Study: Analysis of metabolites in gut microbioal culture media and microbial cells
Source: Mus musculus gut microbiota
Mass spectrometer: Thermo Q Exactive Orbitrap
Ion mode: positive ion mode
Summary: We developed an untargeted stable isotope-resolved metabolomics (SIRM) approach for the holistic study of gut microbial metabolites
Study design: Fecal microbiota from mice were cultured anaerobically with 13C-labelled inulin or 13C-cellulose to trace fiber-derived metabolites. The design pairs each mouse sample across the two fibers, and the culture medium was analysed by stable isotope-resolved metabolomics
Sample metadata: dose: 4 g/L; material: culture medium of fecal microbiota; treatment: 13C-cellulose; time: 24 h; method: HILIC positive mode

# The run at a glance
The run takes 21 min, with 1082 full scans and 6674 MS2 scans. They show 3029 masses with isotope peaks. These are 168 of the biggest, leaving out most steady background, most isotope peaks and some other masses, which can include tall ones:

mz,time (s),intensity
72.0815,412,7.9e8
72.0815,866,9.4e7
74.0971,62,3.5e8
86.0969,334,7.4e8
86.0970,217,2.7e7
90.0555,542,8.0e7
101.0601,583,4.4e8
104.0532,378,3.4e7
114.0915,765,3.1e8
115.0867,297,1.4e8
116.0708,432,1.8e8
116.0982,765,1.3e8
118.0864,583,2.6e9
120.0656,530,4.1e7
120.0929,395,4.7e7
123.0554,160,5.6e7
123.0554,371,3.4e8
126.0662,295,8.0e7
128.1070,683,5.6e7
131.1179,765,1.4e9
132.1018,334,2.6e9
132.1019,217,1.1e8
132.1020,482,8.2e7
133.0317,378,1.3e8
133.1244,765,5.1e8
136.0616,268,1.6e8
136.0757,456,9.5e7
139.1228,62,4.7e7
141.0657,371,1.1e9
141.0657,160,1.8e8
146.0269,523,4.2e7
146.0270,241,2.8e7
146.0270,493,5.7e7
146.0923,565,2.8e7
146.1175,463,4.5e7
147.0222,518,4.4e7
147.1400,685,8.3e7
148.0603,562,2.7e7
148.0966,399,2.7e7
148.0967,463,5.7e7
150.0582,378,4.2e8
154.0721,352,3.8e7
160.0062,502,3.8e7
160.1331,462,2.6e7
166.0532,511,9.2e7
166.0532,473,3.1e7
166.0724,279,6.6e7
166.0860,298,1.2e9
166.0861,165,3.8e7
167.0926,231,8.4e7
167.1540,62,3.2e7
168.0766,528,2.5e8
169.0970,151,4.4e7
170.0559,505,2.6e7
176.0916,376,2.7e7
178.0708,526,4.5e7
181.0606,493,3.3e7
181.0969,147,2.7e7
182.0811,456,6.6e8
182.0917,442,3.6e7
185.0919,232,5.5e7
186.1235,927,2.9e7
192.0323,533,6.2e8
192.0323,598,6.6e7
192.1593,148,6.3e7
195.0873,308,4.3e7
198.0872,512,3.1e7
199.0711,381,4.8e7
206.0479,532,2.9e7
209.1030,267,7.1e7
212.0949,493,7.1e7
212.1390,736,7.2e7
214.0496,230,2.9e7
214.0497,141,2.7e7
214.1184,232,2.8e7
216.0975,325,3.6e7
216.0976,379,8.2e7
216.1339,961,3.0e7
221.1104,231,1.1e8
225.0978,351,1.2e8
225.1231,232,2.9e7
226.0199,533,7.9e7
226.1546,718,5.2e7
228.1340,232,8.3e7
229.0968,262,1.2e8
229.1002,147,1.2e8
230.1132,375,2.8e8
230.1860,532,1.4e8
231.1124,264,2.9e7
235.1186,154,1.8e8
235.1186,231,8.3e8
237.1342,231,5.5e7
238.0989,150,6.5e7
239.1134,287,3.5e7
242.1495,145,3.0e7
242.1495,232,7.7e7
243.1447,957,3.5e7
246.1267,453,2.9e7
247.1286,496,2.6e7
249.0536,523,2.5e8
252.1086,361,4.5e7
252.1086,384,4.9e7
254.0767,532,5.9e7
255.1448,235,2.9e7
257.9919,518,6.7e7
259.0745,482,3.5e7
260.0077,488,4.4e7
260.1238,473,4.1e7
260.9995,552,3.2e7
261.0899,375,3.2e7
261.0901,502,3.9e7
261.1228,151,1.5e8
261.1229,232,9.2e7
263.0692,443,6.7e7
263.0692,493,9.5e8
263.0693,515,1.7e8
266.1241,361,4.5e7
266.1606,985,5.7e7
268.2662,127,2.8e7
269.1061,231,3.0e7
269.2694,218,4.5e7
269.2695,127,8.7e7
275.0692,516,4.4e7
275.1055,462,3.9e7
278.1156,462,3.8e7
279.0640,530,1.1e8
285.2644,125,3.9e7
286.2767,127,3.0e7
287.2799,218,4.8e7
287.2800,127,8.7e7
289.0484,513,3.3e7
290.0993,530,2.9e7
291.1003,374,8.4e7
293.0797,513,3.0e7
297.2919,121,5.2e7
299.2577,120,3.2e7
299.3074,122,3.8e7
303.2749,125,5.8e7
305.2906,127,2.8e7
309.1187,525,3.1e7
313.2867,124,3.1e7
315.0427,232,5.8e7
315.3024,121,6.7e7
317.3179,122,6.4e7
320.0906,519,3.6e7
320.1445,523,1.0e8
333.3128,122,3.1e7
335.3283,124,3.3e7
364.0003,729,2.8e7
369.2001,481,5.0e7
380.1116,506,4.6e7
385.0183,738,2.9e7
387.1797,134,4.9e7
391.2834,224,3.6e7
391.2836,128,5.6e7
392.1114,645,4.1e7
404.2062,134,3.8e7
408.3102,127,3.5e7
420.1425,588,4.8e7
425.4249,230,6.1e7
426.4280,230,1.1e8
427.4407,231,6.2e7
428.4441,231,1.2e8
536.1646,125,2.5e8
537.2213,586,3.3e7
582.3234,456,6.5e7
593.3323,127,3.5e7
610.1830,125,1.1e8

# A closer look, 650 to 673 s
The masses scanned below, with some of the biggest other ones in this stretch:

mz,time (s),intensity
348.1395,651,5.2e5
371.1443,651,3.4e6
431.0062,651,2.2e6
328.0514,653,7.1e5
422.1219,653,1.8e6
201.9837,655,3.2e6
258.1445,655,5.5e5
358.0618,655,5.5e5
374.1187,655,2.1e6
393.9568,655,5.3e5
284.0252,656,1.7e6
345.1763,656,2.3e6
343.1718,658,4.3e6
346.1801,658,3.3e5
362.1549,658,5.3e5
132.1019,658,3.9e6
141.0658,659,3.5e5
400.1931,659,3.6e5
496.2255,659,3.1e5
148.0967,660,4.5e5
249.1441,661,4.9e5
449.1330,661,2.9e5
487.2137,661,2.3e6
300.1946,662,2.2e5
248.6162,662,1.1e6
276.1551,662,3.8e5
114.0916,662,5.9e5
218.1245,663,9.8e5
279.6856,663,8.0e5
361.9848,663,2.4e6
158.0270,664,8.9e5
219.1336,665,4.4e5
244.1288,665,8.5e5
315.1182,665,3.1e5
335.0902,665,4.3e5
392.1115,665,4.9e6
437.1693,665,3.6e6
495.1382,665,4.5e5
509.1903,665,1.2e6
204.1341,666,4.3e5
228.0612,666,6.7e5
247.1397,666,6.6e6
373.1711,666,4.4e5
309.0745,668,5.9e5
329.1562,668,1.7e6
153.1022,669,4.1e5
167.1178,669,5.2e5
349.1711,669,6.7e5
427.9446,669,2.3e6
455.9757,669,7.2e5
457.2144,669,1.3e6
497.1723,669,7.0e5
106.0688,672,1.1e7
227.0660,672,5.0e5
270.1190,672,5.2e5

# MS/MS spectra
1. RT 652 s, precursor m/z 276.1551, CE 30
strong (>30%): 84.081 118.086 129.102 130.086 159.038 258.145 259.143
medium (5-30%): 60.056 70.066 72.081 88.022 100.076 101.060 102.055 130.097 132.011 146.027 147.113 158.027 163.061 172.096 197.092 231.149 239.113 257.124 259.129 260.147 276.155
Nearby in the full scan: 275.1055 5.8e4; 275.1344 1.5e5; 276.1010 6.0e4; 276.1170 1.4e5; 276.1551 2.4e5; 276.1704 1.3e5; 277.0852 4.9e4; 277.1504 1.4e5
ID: Fragments: 258.145 C11H20N3O4+, 163.061 C6H11O5+, 130.086 C6H12NO2+, 129.102 C6H13N2O+, 118.086 C5H12NO2+, 84.081 C5H10N+. Likely formula C11H21N3O5 ([M+H]+, ion C11H22N3O5+). (p = 0.90). Likely class: Carboxylic acids and derivatives.
Chance of each structure for C11H21N3O5 [M+H]+: gamma-Glutamyllysine, NCCCCC(NC(=O)CCC(N)C(=O)O)C(=O)O: 18%; lysylglutamic acid, NCCCCC(N)C(=O)NC(CCC(=O)O)C(=O)O: 10%; other: 72%

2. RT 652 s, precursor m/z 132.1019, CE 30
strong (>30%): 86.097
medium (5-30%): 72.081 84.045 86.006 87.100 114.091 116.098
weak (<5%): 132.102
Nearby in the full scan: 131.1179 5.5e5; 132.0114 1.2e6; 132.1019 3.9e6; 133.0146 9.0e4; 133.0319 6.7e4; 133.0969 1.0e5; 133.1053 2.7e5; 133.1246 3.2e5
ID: Fragment formulas: 114.091 C6H12NO+, 86.097 C5H12N+, 84.045 C4H6NO+, 72.081 C4H10N+. Likely formula C6H13NO2 ([M+H]+, ion C6H14NO2+). (p = 0.92).
Chance of each structure for C6H13NO2 [M+H]+: Leucine, CC(C)CC(N)C(=O)O: 30%; Isoleucine, CCC(C)C(N)C(=O)O: 5%; other: 65%

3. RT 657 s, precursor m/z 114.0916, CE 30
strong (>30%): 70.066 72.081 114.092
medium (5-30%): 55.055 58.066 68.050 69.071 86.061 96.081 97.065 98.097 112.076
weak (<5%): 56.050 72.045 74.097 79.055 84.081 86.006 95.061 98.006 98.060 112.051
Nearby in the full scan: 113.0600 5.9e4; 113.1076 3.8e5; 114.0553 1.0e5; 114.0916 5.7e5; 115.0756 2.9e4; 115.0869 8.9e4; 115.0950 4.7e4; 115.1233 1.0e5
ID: Fragments: 96.081 C6H10N+, 72.081 C4H10N+, 70.066 C4H8N+, 68.050 C4H6N+. Ion formula C6H12NO+; adduct and structure open. (p = 1.00)

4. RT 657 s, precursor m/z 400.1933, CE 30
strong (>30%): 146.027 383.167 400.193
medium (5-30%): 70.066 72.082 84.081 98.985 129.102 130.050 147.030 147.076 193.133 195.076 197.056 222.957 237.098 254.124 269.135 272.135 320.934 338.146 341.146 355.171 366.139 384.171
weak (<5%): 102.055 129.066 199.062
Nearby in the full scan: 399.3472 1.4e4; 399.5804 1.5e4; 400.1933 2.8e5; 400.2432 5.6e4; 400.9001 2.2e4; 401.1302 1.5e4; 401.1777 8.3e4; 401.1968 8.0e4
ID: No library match. Formula: undetermined. Losses from the precursor: NH3 to 383.167, CH3NO to 355.171. Low-mass fragments fit 147.076 C5H11N2O3+, 130.050 C5H8NO3+, 84.081 C5H10N+, 72.082 C4H10N+, 70.066 C4H8N+. Possible markers: 84.081 (lysine or pipecolate immonium), 70.066 (proline immonium).

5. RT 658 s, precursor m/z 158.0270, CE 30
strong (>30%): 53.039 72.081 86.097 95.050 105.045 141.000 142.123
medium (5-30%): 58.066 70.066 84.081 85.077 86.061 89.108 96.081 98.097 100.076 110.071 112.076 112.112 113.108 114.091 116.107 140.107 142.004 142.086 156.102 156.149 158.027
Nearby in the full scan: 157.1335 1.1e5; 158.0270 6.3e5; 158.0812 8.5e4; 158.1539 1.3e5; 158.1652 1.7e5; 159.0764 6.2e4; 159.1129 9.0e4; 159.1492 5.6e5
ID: Fragments: 141.000 C6H5O2S+, 95.050 C6H7O+. [M+H]+ of C6H7NO2S; best candidate, uncertain: Benzenesulfonamide, NS(=O)(=O)c1ccccc1. Some main peaks are unassigned, so the spectrum may be mixed.

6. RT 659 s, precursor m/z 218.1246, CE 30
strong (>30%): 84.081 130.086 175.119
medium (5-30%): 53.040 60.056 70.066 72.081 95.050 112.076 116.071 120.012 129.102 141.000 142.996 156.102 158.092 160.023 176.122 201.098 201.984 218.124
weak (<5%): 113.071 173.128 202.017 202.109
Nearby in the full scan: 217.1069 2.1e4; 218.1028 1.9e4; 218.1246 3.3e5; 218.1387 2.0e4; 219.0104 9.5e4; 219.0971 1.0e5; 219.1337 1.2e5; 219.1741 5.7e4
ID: Assigned ions: 175.119 C6H15N4O2+, 129.102 C6H13N2O+, 84.081 C5H10N+. Likely formula C7H15N5O3 ([M+H]+, ion C7H16N5O3+). (p = 0.98).
Chance of each structure for C7H15N5O3 [M+H]+: NC(=O)NC(CCCN=C(N)N)C(=O)O: 10%; other: 90%

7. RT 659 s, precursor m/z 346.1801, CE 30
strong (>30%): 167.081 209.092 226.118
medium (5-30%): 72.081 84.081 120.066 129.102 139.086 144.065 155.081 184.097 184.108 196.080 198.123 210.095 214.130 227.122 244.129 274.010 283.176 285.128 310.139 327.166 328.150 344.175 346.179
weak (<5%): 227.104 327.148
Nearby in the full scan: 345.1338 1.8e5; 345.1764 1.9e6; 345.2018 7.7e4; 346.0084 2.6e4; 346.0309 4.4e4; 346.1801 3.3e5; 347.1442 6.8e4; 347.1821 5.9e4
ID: Likely formula C14H24N4O6 ([M+H]+, ion C14H25N4O6+). What was isolated is the M+1 isotope of that ion. (p = 0.77)

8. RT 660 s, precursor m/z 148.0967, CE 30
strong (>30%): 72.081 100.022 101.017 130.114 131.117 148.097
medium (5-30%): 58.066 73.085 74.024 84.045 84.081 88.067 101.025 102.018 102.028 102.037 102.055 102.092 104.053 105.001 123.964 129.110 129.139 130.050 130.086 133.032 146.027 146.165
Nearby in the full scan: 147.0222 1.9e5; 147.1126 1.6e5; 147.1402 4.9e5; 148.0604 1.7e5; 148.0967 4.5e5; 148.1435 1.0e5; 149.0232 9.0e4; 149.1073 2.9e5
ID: Assigned product ions: 130.086 C6H12NO2+, 102.055 C4H8NO2+, 84.081 C5H10N+, 84.045 C4H6NO+, 74.024 C2H4NO2+, 72.081 C4H10N+. Ion formula C6H14NO3+; adduct and structure open. The spectrum may be mixed.

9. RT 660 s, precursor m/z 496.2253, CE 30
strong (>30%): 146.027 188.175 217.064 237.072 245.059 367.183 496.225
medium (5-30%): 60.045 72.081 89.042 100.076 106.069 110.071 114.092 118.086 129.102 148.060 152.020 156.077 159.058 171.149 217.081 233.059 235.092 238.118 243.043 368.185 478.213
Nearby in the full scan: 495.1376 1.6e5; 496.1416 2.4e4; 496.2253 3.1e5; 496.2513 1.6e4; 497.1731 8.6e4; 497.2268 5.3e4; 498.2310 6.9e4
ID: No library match. Tentative formulas, best first: C20H39N3O7PS+ 0.27. Losses from the precursor: C5H7NO3 to 367.183. Low-mass fragments fit 156.077 C6H10N3O2+, 118.086 C5H12NO2+, 72.081 C4H10N+, 60.045 C2H6NO+.

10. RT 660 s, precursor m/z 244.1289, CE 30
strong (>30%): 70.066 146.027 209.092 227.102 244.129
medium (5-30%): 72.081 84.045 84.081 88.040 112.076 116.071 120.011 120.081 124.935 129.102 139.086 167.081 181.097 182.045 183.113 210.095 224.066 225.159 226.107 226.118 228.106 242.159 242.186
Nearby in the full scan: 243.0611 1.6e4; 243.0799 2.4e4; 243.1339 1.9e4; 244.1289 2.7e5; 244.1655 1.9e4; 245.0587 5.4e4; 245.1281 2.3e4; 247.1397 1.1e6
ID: Assigned product ions: 227.102 C10H15N2O4+, 209.092 C10H13N2O3+, 167.081 C8H11N2O2+, 129.102 C6H13N2O+, 84.081 C5H10N+, 70.066 C4H8N+. Ion formula C10H18N3O4+; adduct and structure open. (p = 0.99)

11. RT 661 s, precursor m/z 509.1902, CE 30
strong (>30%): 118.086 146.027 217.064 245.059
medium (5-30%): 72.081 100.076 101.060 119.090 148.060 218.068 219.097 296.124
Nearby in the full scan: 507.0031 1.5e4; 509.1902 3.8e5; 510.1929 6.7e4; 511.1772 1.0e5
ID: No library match. Formula: undetermined. Low-mass fragments fit 118.086 C5H12NO2+, 72.081 C4H10N+.

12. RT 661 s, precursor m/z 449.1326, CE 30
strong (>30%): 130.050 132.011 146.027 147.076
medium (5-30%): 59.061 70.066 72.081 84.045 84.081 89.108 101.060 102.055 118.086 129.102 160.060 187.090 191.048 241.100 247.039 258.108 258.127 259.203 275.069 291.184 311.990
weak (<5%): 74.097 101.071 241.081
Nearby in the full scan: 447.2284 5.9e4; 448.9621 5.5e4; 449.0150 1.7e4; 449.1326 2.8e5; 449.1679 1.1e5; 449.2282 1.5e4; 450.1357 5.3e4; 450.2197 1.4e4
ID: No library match. Tentative formulas, best first: C16H25N4O9S+ 0.10. Low-mass fragments fit 147.076 C5H11N2O3+, 130.050 C5H8NO3+, 118.086 C5H12NO2+, 84.081 C5H10N+, 72.081 C4H10N+.

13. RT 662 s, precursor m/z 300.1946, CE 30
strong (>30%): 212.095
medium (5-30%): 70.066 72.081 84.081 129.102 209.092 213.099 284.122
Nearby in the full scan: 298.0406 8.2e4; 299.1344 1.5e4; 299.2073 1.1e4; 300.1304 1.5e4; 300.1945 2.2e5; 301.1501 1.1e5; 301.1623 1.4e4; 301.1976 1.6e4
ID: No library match. Formula: undetermined. Low-mass fragments fit 84.081 C5H10N+, 72.081 C4H10N+, 70.066 C4H8N+.

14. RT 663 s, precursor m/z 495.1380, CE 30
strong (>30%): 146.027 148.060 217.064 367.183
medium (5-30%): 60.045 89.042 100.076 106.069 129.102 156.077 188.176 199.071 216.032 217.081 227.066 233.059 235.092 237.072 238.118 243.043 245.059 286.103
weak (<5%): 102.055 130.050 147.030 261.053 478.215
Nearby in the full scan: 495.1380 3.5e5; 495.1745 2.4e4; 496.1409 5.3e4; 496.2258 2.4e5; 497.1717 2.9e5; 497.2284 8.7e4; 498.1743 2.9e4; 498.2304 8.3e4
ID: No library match. Formula: undetermined. Low-mass fragments fit 156.077 C6H10N3O2+, 60.045 C2H6NO+.

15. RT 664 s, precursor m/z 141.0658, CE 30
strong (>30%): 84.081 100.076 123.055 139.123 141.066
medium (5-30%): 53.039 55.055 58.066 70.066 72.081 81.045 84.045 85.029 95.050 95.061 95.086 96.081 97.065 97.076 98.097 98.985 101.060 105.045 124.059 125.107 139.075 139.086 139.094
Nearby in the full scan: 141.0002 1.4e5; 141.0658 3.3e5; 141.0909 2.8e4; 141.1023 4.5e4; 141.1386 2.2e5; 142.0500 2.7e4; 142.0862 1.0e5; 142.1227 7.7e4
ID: Assigned ions: 123.055 C6H7N2O+, 105.045 C6H5N2+, 53.039 C4H5+. Likely formula C6H8N2O2 ([M+H]+, ion C6H9N2O2+). The spectrum may be mixed.

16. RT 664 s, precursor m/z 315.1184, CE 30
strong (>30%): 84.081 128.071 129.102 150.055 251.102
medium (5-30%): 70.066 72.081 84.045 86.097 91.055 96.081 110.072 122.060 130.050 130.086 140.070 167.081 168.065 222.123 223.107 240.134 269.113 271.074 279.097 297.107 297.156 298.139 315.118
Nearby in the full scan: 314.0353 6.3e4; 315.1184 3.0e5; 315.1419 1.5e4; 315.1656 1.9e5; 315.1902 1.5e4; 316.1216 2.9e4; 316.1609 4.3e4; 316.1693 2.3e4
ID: Assigned ions: 251.102 C12H15N2O4+, 150.055 C8H8NO2+, 129.102 C6H13N2O+, 84.081 C5H10N+. Likely formula C13H18N2O7 ([M+H]+, ion C13H19N2O7+). (p = 0.95)

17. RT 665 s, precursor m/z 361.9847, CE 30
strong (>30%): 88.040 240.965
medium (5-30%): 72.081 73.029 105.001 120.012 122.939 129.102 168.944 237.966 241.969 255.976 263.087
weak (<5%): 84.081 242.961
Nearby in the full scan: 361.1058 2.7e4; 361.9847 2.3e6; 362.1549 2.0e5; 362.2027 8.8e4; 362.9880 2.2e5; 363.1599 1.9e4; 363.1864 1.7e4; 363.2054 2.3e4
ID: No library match. Formula: undetermined. Low-mass fragments fit 88.040 C3H6NO2+, 73.029 C3H5O2+, 72.081 C4H10N+.

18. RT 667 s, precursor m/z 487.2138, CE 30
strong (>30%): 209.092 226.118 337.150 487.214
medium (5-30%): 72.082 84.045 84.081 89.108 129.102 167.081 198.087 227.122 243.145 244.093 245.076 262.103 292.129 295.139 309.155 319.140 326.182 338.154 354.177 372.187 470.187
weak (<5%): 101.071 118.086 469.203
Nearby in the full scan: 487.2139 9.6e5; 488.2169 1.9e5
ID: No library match. Tentative formulas, best first: C19H31N6O9+ 0.46. Losses from the precursor: NH3 to 470.187. Low-mass fragments fit 89.108 C4H13N2+, 84.081 C5H10N+, 84.045 C4H6NO+, 72.082 C4H10N+.

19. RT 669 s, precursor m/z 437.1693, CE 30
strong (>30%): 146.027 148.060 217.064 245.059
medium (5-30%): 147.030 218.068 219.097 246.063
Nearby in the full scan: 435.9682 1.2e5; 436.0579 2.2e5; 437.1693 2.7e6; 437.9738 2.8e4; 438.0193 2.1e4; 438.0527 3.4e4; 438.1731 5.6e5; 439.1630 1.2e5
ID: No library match. Tentative formulas, best first: C16H29N4O8S+ 0.19.

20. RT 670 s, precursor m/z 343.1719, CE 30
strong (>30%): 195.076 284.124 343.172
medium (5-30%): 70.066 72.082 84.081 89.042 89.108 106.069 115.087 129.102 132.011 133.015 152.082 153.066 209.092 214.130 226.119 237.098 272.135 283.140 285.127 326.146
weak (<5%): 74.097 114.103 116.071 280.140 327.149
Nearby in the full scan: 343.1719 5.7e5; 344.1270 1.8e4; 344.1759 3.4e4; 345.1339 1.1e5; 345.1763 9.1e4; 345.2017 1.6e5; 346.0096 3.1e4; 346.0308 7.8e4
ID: Fragments: 326.146 C13H20N5O5+, 284.124 C12H18N3O5+, 272.135 C10H18N5O4+, 195.076 C9H11N2O3+. Best ion formula, uncertain: C13H23N6O5+. (p = 0.59)

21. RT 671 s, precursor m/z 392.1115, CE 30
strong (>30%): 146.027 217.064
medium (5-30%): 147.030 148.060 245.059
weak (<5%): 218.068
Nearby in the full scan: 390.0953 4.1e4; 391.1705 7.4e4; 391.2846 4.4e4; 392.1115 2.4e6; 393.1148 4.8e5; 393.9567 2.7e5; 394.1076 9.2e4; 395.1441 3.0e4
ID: Assigned product ions: 245.059 C9H13N2O4S+, 217.064 C8H13N2O3S+, 148.060 C5H10NO4+, 146.027 C5H8NO2S+. Likely formula C14H21N3O8S ([M+H]+, ion C14H22N3O8S+). (p = 0.94) Likely class: Carboxylic acids and derivatives.

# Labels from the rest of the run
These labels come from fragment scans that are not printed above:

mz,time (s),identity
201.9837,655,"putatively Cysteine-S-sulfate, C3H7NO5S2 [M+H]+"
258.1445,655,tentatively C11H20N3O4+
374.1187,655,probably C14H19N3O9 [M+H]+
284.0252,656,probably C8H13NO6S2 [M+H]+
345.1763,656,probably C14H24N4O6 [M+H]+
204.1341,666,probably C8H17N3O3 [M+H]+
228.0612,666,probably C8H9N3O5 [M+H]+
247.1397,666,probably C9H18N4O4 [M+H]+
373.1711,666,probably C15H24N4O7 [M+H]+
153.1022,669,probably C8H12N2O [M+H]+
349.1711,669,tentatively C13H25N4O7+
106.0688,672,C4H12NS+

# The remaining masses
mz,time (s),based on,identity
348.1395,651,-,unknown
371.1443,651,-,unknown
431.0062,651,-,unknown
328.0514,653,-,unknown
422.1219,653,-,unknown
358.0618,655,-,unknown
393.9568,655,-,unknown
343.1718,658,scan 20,tentatively C13H23N6O5+
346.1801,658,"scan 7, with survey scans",probably an isotope peak of 345.1763
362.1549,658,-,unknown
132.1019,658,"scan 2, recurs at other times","probably C6H13NO2 [M+H]+ (perhaps background, or a peak's tail)"
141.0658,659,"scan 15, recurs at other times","probably C6H8N2O2 [M+H]+ (the spectrum may be mixed) (perhaps background, or a peak's tail)"
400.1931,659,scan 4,unknown
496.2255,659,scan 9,unknown
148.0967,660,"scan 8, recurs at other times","probably C6H14NO3+ (the spectrum may be mixed) (perhaps background, or a peak's tail)"
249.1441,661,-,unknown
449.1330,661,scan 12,unknown
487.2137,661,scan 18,unknown
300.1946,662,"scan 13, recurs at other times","unknown (perhaps background, or a peak's tail)"
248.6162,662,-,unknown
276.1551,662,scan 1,probably C11H21N3O5 [M+H]+
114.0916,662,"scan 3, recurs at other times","C6H12NO+ (perhaps background, or a peak's tail)"
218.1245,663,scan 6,probably C7H15N5O3 [M+H]+
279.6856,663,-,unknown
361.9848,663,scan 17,unknown
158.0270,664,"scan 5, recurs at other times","tentatively Benzenesulfonamide, C6H7NO2S [M+H]+ (the spectrum may be mixed) (perhaps background, or a peak's tail)"
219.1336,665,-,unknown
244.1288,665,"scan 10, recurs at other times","C10H18N3O4+ (perhaps background, or a peak's tail)"
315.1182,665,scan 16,probably C13H18N2O7 [M+H]+
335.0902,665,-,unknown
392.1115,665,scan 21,probably C14H21N3O8S [M+H]+
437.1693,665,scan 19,unknown
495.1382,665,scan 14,unknown
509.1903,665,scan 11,unknown
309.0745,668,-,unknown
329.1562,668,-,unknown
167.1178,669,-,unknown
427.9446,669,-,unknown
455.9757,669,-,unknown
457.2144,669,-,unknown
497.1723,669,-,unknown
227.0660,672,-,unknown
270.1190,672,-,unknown